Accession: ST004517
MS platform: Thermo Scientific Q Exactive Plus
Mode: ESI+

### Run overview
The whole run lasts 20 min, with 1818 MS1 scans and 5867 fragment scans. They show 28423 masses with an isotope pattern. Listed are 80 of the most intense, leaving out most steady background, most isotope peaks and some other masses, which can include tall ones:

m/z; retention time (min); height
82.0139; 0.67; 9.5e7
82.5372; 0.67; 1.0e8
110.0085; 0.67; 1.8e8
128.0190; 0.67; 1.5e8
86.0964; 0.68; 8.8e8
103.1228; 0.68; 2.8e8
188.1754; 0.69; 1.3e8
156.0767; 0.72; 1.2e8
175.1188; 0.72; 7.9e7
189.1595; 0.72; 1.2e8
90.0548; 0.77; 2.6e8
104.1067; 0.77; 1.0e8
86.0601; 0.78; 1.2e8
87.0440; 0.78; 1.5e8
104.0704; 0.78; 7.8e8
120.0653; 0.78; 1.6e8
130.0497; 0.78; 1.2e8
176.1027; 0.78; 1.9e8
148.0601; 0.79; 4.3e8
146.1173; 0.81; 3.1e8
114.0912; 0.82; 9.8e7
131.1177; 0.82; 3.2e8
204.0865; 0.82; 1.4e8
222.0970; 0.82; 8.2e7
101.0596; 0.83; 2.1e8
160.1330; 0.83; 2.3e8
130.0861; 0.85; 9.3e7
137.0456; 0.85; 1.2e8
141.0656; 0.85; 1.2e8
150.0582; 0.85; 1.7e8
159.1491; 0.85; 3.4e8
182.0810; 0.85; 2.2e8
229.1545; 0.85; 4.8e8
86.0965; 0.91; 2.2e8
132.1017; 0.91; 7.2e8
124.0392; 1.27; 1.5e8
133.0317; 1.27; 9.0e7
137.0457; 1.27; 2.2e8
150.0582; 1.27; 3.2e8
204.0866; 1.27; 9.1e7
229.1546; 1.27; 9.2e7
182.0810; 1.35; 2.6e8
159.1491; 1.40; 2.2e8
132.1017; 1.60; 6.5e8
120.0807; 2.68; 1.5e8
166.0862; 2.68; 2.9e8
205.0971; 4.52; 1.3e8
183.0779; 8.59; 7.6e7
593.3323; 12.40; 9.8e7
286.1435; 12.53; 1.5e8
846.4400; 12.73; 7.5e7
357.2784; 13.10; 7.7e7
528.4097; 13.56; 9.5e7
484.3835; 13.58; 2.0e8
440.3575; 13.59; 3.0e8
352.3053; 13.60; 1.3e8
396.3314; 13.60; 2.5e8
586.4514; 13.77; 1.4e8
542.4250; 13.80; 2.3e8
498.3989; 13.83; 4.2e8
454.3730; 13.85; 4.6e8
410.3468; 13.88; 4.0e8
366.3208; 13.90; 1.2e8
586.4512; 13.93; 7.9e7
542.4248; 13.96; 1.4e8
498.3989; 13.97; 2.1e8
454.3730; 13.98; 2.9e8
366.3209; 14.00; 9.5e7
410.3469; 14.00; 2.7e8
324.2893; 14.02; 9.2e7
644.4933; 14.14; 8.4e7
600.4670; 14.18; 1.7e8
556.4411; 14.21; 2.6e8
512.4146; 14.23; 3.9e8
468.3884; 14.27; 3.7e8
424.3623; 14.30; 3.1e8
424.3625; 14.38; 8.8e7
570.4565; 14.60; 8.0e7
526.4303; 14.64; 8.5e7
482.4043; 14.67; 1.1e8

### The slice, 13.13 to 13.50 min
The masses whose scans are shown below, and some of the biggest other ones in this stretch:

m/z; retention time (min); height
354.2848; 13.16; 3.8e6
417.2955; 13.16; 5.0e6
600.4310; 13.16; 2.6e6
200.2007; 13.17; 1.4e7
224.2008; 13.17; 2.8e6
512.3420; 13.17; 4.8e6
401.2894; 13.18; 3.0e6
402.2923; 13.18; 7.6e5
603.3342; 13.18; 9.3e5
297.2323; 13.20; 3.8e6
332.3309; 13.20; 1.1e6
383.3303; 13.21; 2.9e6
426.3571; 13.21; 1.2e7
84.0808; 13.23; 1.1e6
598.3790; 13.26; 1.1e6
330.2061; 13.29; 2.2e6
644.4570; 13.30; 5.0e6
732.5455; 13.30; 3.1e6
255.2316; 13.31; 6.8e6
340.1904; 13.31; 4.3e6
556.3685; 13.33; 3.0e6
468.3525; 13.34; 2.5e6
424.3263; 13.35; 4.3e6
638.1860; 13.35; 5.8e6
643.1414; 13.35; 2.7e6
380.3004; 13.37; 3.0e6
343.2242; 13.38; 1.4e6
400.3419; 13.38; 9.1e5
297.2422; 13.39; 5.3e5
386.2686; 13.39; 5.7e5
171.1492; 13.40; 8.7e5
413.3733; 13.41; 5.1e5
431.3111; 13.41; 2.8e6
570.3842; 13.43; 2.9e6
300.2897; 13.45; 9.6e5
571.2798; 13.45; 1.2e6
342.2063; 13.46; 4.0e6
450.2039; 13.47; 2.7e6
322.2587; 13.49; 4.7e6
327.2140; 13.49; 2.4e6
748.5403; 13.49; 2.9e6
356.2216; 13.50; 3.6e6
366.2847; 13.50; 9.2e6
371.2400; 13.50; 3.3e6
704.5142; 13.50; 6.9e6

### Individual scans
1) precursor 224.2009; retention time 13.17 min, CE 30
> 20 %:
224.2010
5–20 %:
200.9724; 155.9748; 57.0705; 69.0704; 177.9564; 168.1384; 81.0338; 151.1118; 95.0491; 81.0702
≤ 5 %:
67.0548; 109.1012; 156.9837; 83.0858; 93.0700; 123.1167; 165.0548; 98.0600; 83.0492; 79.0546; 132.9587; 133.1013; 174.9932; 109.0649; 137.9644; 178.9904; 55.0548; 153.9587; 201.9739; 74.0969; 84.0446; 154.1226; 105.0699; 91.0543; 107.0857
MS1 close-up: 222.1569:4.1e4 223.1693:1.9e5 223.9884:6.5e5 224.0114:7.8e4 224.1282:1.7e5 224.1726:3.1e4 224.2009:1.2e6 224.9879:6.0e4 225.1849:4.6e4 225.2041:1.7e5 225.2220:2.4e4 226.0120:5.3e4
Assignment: Composition C14H26NO+; not identified further. Estimated probability 1.00. Class: Fatty Acyls.
Fragment ions: 55.0548: C4H7+; 57.0705: C4H9+; 67.0548: C5H7+; 69.0704: C5H9+; 74.0969: C4H12N+; 79.0546: C6H7+; 81.0338: C5H5O+; 81.0702: C6H9+; 83.0492: C5H7O+; 83.0858: C6H11+; 84.0446: C4H6NO+; 91.0543: C7H7+; 93.0700: C7H9+; 95.0491: C6H7O+; 98.0600: C5H8NO+; 105.0699: C8H9+; 107.0857: C8H11+; 109.0649: C7H9O+; 109.1012: C8H13+; 123.1167: C9H15+; 151.1118: C10H15O+ (C4H11N lost); 154.1226: C9H16NO+ (C5H10 lost); 168.1384: C10H18NO+ (C4H8 lost); 224.2010: precursor

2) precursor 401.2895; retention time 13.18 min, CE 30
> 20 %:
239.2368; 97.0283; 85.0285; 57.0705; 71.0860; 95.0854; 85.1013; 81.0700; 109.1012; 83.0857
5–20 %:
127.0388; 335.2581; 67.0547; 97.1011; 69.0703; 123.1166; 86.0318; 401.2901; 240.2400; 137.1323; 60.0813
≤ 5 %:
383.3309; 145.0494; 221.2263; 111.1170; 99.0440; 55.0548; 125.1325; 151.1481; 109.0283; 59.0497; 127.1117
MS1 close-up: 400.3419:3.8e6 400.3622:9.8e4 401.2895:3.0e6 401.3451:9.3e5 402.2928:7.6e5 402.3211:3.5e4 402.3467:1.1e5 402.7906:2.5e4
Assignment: Composition C22H41O6+; not identified further. Estimated probability 1.00.
Fragment ions: 57.0705: C4H9+; 67.0547: C5H7+; 69.0703: C5H9+; 71.0860: C5H11+; 81.0700: C6H9+; 83.0857: C6H11+; 85.0285: C4H5O2+; 85.1013: C6H13+; 95.0854: C7H11+; 97.0283: C5H5O2+; 97.1011: C7H13+; 109.1012: C8H13+; 123.1166: C9H15+; 127.0388: C6H7O3+; 137.1323: C10H17+; 145.0494: C6H9O4+; 221.2263: C16H29+; 239.2368: C16H31O+; 335.2581: C21H35O3+; 401.2901: precursor

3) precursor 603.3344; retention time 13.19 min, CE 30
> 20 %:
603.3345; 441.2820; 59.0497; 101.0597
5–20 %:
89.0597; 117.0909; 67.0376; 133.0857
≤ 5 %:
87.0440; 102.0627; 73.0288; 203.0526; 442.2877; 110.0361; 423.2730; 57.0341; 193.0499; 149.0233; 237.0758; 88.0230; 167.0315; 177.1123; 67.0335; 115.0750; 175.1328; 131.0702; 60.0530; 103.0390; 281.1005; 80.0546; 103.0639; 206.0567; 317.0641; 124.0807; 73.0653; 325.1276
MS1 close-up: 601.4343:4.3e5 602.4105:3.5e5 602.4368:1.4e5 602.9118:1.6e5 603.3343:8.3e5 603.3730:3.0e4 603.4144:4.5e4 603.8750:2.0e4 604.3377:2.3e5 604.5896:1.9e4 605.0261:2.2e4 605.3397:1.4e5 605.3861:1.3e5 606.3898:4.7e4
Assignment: Likely formula C28H52O12 ([M+Na]+, ion C28H52NaO12+). Estimated probability 0.99.
Fragment ions: 57.0341: C3H5O+; 59.0497: C3H7O+; 73.0288: C3H5O2+; 87.0440: C4H7O2+; 89.0597: C4H9O2+; 101.0597: C5H9O2+; 110.0361: C6H6O2+•; 115.0750: C6H11O2+; 117.0909: C6H13O2+; 131.0702: C6H11O3+; 133.0857: C6H13O3+; 149.0233: C8H5O3+; 167.0315: C6H8NaO4+; 175.1328: C9H19O3+; 177.1123: C8H17O4+; 193.0499: C10H9O4+; 203.0526: C6H12NaO6+; 237.0758: C12H13O5+; 423.2730: C22H40NaO6+; 441.2820: C22H42NaO7+; 603.3345: precursor

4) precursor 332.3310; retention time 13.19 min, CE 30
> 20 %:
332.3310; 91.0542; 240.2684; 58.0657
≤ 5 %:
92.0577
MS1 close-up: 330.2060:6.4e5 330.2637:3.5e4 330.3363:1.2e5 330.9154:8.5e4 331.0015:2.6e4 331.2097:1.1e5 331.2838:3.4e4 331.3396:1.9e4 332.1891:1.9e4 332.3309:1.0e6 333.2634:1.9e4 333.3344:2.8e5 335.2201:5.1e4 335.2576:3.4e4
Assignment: Composition C23H42N+; not identified further. Estimated probability 1.00.
Fragment ions: 58.0657: C3H8N+; 91.0542: C7H7+; 240.2684: C16H34N+ (C7H8 lost); 332.3310: precursor

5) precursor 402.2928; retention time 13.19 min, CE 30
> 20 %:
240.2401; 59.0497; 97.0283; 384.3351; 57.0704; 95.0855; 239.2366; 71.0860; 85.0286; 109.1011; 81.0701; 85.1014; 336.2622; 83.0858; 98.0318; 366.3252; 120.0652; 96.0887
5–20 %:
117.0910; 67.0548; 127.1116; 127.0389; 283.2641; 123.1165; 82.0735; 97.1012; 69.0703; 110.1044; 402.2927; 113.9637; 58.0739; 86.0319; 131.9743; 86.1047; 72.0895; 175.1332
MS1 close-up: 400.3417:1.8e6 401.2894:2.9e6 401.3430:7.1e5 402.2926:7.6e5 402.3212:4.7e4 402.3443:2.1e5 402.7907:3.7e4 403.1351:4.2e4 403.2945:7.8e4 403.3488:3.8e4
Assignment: Composition C22H41O6+; not identified further. What was isolated is the M+1 isotope of that ion. Estimated probability 0.97.

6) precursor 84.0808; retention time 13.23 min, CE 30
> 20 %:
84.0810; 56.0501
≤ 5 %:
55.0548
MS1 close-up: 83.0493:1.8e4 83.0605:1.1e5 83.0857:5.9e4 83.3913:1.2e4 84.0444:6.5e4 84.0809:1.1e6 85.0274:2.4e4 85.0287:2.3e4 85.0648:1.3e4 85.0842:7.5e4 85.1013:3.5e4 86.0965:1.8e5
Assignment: Composition C5H10N+; not identified further. Estimated probability 1.00.
Fragment ions: 55.0548: C4H7+ (CH3N lost); 56.0501: C3H6N+ (C2H4 lost); 84.0810: precursor

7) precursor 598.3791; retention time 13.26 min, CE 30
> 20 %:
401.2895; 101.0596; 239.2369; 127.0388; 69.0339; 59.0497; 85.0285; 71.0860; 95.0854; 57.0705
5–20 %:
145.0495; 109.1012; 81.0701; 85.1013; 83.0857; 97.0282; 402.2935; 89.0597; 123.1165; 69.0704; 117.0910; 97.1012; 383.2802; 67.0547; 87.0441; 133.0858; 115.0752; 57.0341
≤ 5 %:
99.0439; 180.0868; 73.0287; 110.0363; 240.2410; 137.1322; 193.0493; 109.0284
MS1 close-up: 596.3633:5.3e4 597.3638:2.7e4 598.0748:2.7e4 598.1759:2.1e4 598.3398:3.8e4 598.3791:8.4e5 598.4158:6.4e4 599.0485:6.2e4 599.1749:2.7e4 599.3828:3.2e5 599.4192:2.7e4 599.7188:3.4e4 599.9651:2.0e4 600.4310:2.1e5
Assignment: Likely formula C28H52O12 ([M+NH4]+, ion C28H56NO12+). Estimated probability 0.94.
Fragment ions: 57.0341: C3H5O+; 57.0705: C4H9+; 59.0497: C3H7O+; 67.0547: C5H7+; 69.0339: C4H5O+; 69.0704: C5H9+; 71.0860: C5H11+; 73.0287: C3H5O2+; 81.0701: C6H9+; 83.0857: C6H11+; 85.0285: C4H5O2+; 85.1013: C6H13+; 87.0441: C4H7O2+; 89.0597: C4H9O2+; 95.0854: C7H11+; 97.0282: C5H5O2+; 97.1012: C7H13+; 99.0439: C5H7O2+; 101.0596: C5H9O2+; 109.1012: C8H13+; 115.0752: C6H11O2+; 117.0910: C6H13O2+; 123.1165: C9H15+; 127.0388: C6H7O3+; 133.0858: C6H13O3+; 145.0495: C6H9O4+; 180.0868: C6H14NO5+; 239.2369: C16H31O+; 401.2895: C22H41O6+

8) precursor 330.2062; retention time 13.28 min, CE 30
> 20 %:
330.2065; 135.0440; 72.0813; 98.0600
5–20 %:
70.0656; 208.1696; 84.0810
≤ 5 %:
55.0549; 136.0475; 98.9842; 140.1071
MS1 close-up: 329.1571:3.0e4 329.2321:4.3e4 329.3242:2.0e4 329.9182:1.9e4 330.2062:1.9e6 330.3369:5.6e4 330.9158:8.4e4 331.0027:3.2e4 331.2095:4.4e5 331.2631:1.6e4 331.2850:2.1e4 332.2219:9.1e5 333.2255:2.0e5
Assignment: [M+H]+ of C20H27NO3; best candidate, uncertain: Piperamide-C9:1, O=C(CCCCCCC=Cc1ccc2c(c1)OCO2)N1CCCC1. Estimated probability 0.66.
Candidates for C20H27NO3 [M+H]+, with the chance of each: 0.66 Piperamide-C9:1, O=C(CCCCCCC=Cc1ccc2c(c1)OCO2)N1CCCC1; 0.34 other
Fragment ions: 70.0656: C4H8N+; 72.0813: C4H10N+; 84.0810: C5H10N+; 98.0600: C5H8NO+; 135.0440: C8H7O2+; 208.1696: C13H22NO+; 330.2065: precursor

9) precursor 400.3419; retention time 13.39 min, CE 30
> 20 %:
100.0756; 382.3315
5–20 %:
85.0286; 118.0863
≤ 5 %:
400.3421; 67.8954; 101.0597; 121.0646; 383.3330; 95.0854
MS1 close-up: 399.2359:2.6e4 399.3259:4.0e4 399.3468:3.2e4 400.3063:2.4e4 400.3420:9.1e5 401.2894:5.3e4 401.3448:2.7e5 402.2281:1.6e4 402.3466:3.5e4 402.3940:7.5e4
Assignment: Composition C23H46NO4+; not identified further. Estimated probability 1.00.
Fragment ions: 85.0286: C4H5O2+; 100.0756: C5H10NO+; 118.0863: C5H12NO2+; 382.3315: C23H44NO3+ (H2O lost); 400.3421: precursor

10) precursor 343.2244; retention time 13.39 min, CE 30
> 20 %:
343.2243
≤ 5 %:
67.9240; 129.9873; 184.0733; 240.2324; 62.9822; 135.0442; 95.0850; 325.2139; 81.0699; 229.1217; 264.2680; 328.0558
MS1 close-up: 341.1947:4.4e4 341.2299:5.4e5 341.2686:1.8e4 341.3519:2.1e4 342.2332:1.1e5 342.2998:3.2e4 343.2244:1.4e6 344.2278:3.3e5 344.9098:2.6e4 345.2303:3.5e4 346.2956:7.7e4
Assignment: Composition C20H32NaO3+; not identified further. Another ion of the same compound would help confirm this.

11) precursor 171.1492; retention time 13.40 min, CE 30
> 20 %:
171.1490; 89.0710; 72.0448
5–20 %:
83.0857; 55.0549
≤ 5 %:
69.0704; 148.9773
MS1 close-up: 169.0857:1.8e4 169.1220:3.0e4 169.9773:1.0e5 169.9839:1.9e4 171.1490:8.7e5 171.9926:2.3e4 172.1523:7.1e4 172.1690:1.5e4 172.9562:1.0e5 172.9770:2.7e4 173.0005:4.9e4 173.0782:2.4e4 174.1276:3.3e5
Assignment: Likely formula C9H18N2O ([M+H]+, ion C9H19N2O+). Estimated probability 0.90.
Candidates for C9H18N2O [M+H]+, with the chance of each: 0.28 3-Cyclohexyl-1,1-dimethylurea, CN(C)C(=O)NC1CCCCC1; 0.72 other
Fragment ions: 55.0549: C4H7+; 72.0448: C3H6NO+ (C6H13N lost); 83.0857: C6H11+ (C3H8N2O lost); 89.0710: C3H9N2O+ (C6H10 lost); 171.1490: precursor

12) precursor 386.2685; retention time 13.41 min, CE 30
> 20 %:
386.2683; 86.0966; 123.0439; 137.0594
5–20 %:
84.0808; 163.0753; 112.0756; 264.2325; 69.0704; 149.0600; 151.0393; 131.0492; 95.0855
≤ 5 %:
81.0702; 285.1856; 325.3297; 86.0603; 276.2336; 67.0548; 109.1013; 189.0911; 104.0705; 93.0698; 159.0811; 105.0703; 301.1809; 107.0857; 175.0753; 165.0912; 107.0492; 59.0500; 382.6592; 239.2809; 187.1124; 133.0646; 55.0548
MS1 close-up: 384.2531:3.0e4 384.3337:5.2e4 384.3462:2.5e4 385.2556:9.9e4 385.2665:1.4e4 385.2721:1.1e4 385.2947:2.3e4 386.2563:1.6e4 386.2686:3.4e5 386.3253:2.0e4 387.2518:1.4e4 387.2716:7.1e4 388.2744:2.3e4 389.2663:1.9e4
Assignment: Tentative composition C24H36NO3+. Estimated probability 0.85.
Fragment ions: 55.0548: C4H7+; 59.0500: C3H7O+; 67.0548: C5H7+; 69.0704: C5H9+; 81.0702: C6H9+; 84.0808: C5H10N+; 86.0603: C4H8NO+; 86.0966: C5H12N+; 93.0698: C7H9+; 95.0855: C7H11+; 104.0705: C4H10NO2+; 105.0703: C8H9+; 107.0492: C7H7O+; 107.0857: C8H11+; 109.1013: C8H13+; 112.0756: C6H10NO+; 123.0439: C7H7O2+; 131.0492: C9H7O+; 133.0646: C9H9O+; 137.0594: C8H9O2+; 149.0600: C9H9O2+; 151.0393: C8H7O3+; 159.0811: C11H11O+; 163.0753: C10H11O2+; 165.0912: C10H13O2+; 175.0753: C11H11O2+; 187.1124: C13H15O+; 189.0911: C12H13O2+; 264.2325: C17H30NO+; 285.1856: C19H25O2+; 301.1809: C19H25O3+ (C5H11N lost); 386.2683: precursor

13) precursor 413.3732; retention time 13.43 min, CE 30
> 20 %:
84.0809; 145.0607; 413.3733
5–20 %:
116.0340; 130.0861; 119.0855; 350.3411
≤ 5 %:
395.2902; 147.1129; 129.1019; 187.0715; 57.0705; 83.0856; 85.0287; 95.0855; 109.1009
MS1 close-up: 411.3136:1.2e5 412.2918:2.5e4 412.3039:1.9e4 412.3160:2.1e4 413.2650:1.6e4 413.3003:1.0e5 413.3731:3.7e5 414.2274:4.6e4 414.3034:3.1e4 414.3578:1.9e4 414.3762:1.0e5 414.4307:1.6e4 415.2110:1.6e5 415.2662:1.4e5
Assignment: Likely Lys-C18:0, CCCCCCCCCCCCCCCCCC(=O)NC(CCCCN)C(=O)O or a close isomer (C24H48N2O3, [M+H]+). Estimated probability 0.77.
Candidates for C24H48N2O3 [M+H]+, with the chance of each: 0.36 Lys-C18:0, CCCCCCCCCCCCCCCCCC(=O)NC(CCCCN)C(=O)O; 0.20 2-amino-6-(octadecanoylamino)hexanoic acid, CCCCCCCCCCCCCCCCCC(=O)NCCCCC(N)C(=O)O; 0.44 other
Fragment ions: 84.0809: C5H10N+; 116.0340: C4H6NO3+; 119.0855: C9H11+; 130.0861: C6H12NO2+; 145.0607: C5H9N2O3+; 147.1129: C6H15N2O2+; 350.3411: C23H44NO+ (CH5NO2 lost); 413.3733: precursor

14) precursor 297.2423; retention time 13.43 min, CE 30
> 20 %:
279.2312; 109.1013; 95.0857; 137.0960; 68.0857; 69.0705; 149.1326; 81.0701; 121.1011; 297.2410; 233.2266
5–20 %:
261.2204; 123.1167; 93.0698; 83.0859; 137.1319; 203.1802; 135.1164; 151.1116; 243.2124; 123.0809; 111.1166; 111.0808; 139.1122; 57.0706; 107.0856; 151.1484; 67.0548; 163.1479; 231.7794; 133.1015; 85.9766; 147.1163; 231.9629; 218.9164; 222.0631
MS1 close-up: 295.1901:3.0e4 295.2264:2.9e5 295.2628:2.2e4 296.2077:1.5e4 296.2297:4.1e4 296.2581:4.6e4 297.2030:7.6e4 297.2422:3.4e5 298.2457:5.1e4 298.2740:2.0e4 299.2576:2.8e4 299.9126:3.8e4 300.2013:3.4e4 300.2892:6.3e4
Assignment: Composition C18H33O3+; not identified further. Estimated probability 1.00.
Fragment ions: 57.0706: C4H9+; 67.0548: C5H7+; 69.0705: C5H9+; 81.0701: C6H9+; 83.0859: C6H11+; 93.0698: C7H9+; 95.0857: C7H11+; 107.0856: C8H11+; 109.1013: C8H13+; 111.0808: C7H11O+; 111.1166: C8H15+; 121.1011: C9H13+; 123.0809: C8H11O+; 123.1167: C9H15+; 133.1015: C10H13+; 135.1164: C10H15+; 137.0960: C9H13O+; 137.1319: C10H17+; 139.1122: C9H15O+; 147.1163: C11H15+; 149.1326: C11H17+; 151.1116: C10H15O+; 151.1484: C11H19+; 163.1479: C12H19+; 203.1802: C15H23+; 233.2266: C17H29+ (CH2O2 + H2O lost); 261.2204: C18H29O+ (2 H2O lost); 279.2312: C18H31O2+ (H2O lost); 297.2410: precursor

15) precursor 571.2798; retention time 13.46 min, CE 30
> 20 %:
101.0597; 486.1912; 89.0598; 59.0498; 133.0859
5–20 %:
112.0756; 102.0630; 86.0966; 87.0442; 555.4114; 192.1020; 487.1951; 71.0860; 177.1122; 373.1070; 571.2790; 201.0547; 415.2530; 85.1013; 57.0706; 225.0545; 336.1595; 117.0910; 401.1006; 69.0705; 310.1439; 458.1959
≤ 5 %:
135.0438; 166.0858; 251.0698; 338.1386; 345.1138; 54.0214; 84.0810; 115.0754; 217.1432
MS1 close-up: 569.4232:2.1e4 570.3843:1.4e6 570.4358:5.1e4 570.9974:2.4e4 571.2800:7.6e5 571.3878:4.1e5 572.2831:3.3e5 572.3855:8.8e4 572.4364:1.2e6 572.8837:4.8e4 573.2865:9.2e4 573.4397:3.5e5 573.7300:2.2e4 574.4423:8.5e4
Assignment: Tentative composition C34H39N2O6+. Estimated probability 0.56.
Candidates for C34H38N2O6 [M+H]+, with the chance of each: 0.32 O=C(C1C=CC(c2ccc3c(c2)OCO3)C(C=Cc2ccc3c(c2)OCO3)C1C(=O)N1CCCCC1)N1CCCCC1; 0.05 O=C(C1C=CC(c2ccc3c(c2)OCO3)C(C(=O)N2CCCCC2)C1C=Cc1ccc2c(c1)OCO2)N1CCCCC1; 0.63 other
Fragment ions: 57.0706: C4H9+; 59.0498: C3H7O+; 69.0705: C5H9+; 71.0860: C5H11+; 85.1013: C6H13+; 86.0966: C5H12N+; 87.0442: C4H7O2+; 101.0597: C5H9O2+; 112.0756: C6H10NO+; 117.0910: C6H13O2+; 135.0438: C8H7O2+; 166.0858: C9H12NO2+; 192.1020: C11H14NO2+; 201.0547: C12H9O3+; 225.0545: C14H9O3+; 310.1439: C19H20NO3+; 336.1595: C21H22NO3+; 373.1070: C23H17O5+; 401.1006: C24H17O6+; 458.1959: C28H28NO5+; 486.1912: C29H28NO6+ (C5H11N lost); 571.2790: precursor

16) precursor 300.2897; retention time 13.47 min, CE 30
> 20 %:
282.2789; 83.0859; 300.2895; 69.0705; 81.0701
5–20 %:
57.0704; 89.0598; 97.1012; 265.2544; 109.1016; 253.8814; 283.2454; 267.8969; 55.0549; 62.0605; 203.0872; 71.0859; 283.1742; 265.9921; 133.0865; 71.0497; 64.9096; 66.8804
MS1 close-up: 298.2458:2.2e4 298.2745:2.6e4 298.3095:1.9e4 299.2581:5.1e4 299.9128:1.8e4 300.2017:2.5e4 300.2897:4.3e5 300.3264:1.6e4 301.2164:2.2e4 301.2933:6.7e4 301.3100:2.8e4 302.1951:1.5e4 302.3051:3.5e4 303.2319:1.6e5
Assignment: Composition C18H38NO2+; not identified further. Estimated probability 1.00.
Candidates for C18H37NO2 [M+H]+, with the chance of each: 0.10 3-dehydro-sphinganine, CCCCCCCCCCCCCCCC(=O)C(N)CO; 0.90 other
Fragment ions: 55.0549: C4H7+; 57.0704: C4H9+; 62.0605: C2H8NO+; 69.0705: C5H9+; 71.0497: C4H7O+; 71.0859: C5H11+; 81.0701: C6H9+; 83.0859: C6H11+; 97.1012: C7H13+; 109.1016: C8H13+; 282.2789: C18H36NO+ (H2O lost); 300.2895: precursor

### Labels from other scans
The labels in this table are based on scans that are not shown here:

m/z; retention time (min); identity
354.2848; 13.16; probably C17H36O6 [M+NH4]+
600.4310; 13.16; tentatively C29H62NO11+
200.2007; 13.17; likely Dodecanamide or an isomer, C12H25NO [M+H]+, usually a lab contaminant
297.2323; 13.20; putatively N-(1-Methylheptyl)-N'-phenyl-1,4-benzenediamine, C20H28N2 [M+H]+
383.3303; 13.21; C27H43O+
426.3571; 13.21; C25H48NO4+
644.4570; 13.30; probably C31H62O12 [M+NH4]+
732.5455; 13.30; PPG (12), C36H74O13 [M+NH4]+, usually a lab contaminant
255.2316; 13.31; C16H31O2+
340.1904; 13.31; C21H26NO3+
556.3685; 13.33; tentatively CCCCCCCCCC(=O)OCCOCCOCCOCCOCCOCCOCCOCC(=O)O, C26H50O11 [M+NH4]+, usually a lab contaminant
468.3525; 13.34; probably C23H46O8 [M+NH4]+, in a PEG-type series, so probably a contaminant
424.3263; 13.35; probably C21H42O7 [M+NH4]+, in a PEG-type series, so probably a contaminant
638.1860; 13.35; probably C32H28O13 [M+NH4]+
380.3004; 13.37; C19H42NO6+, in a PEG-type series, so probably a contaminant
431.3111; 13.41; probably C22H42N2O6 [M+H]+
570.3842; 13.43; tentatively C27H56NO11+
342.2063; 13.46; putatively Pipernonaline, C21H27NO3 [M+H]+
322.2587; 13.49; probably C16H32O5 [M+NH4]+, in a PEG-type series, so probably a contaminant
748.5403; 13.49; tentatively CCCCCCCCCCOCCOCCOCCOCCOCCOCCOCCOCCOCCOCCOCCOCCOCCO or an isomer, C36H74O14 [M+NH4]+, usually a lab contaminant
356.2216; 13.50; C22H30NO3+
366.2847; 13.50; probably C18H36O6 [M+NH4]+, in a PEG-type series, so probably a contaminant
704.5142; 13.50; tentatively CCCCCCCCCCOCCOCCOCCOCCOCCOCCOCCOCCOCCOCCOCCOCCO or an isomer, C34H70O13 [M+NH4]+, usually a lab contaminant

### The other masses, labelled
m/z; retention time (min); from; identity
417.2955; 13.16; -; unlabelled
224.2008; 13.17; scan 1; C14H26NO+
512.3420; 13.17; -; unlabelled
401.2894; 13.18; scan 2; C22H41O6+
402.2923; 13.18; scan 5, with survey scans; probably an isotope peak of 401.2894
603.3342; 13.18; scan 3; probably C28H52O12 [M+Na]+
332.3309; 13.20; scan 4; C23H42N+
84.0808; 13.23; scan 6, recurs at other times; C5H10N+ (perhaps background, or a peak's tail)
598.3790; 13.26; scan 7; probably C28H52O12 [M+NH4]+
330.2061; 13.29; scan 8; tentatively Piperamide-C9:1, C20H27NO3 [M+H]+
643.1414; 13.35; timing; probably [M+Na]+ of the molecule that gives 638.1860 (C32H28O13)
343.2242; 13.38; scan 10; probably C20H32NaO3+
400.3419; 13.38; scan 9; C23H46NO4+
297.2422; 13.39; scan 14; C18H33O3+
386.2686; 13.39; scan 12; tentatively C24H36NO3+
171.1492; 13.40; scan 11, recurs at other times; probably C9H18N2O [M+H]+ (perhaps background, or a peak's tail)
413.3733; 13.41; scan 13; likely Lys-C18:0 or an isomer, C24H48N2O3 [M+H]+
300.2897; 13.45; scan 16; C18H38NO2+
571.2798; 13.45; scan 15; tentatively C34H39N2O6+
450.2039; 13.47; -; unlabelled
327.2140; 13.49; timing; probably [M+Na]+ of the molecule that gives 322.2587 (C16H32O5), in a PEG-type series, so probably a contaminant
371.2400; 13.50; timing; probably [M+Na]+ of the molecule that gives 366.2847 (C18H36O6), in a PEG-type series, so probably a contaminant

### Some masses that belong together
- At 13.35 min, 2 masses probably come from one molecule, C32H28O13: 638.1860 [M+NH4]+ and 643.1414 [M+Na]+.
- At 13.49 min, 2 masses probably come from one molecule, C16H32O5, in a PEG-type series, so probably a contaminant: 322.2587 [M+NH4]+ and 327.2140 [M+Na]+.
- At 13.50 min, 2 masses probably come from one molecule, C18H36O6, in a PEG-type series, so probably a contaminant: 366.2847 [M+NH4]+ and 371.2400 [M+Na]+.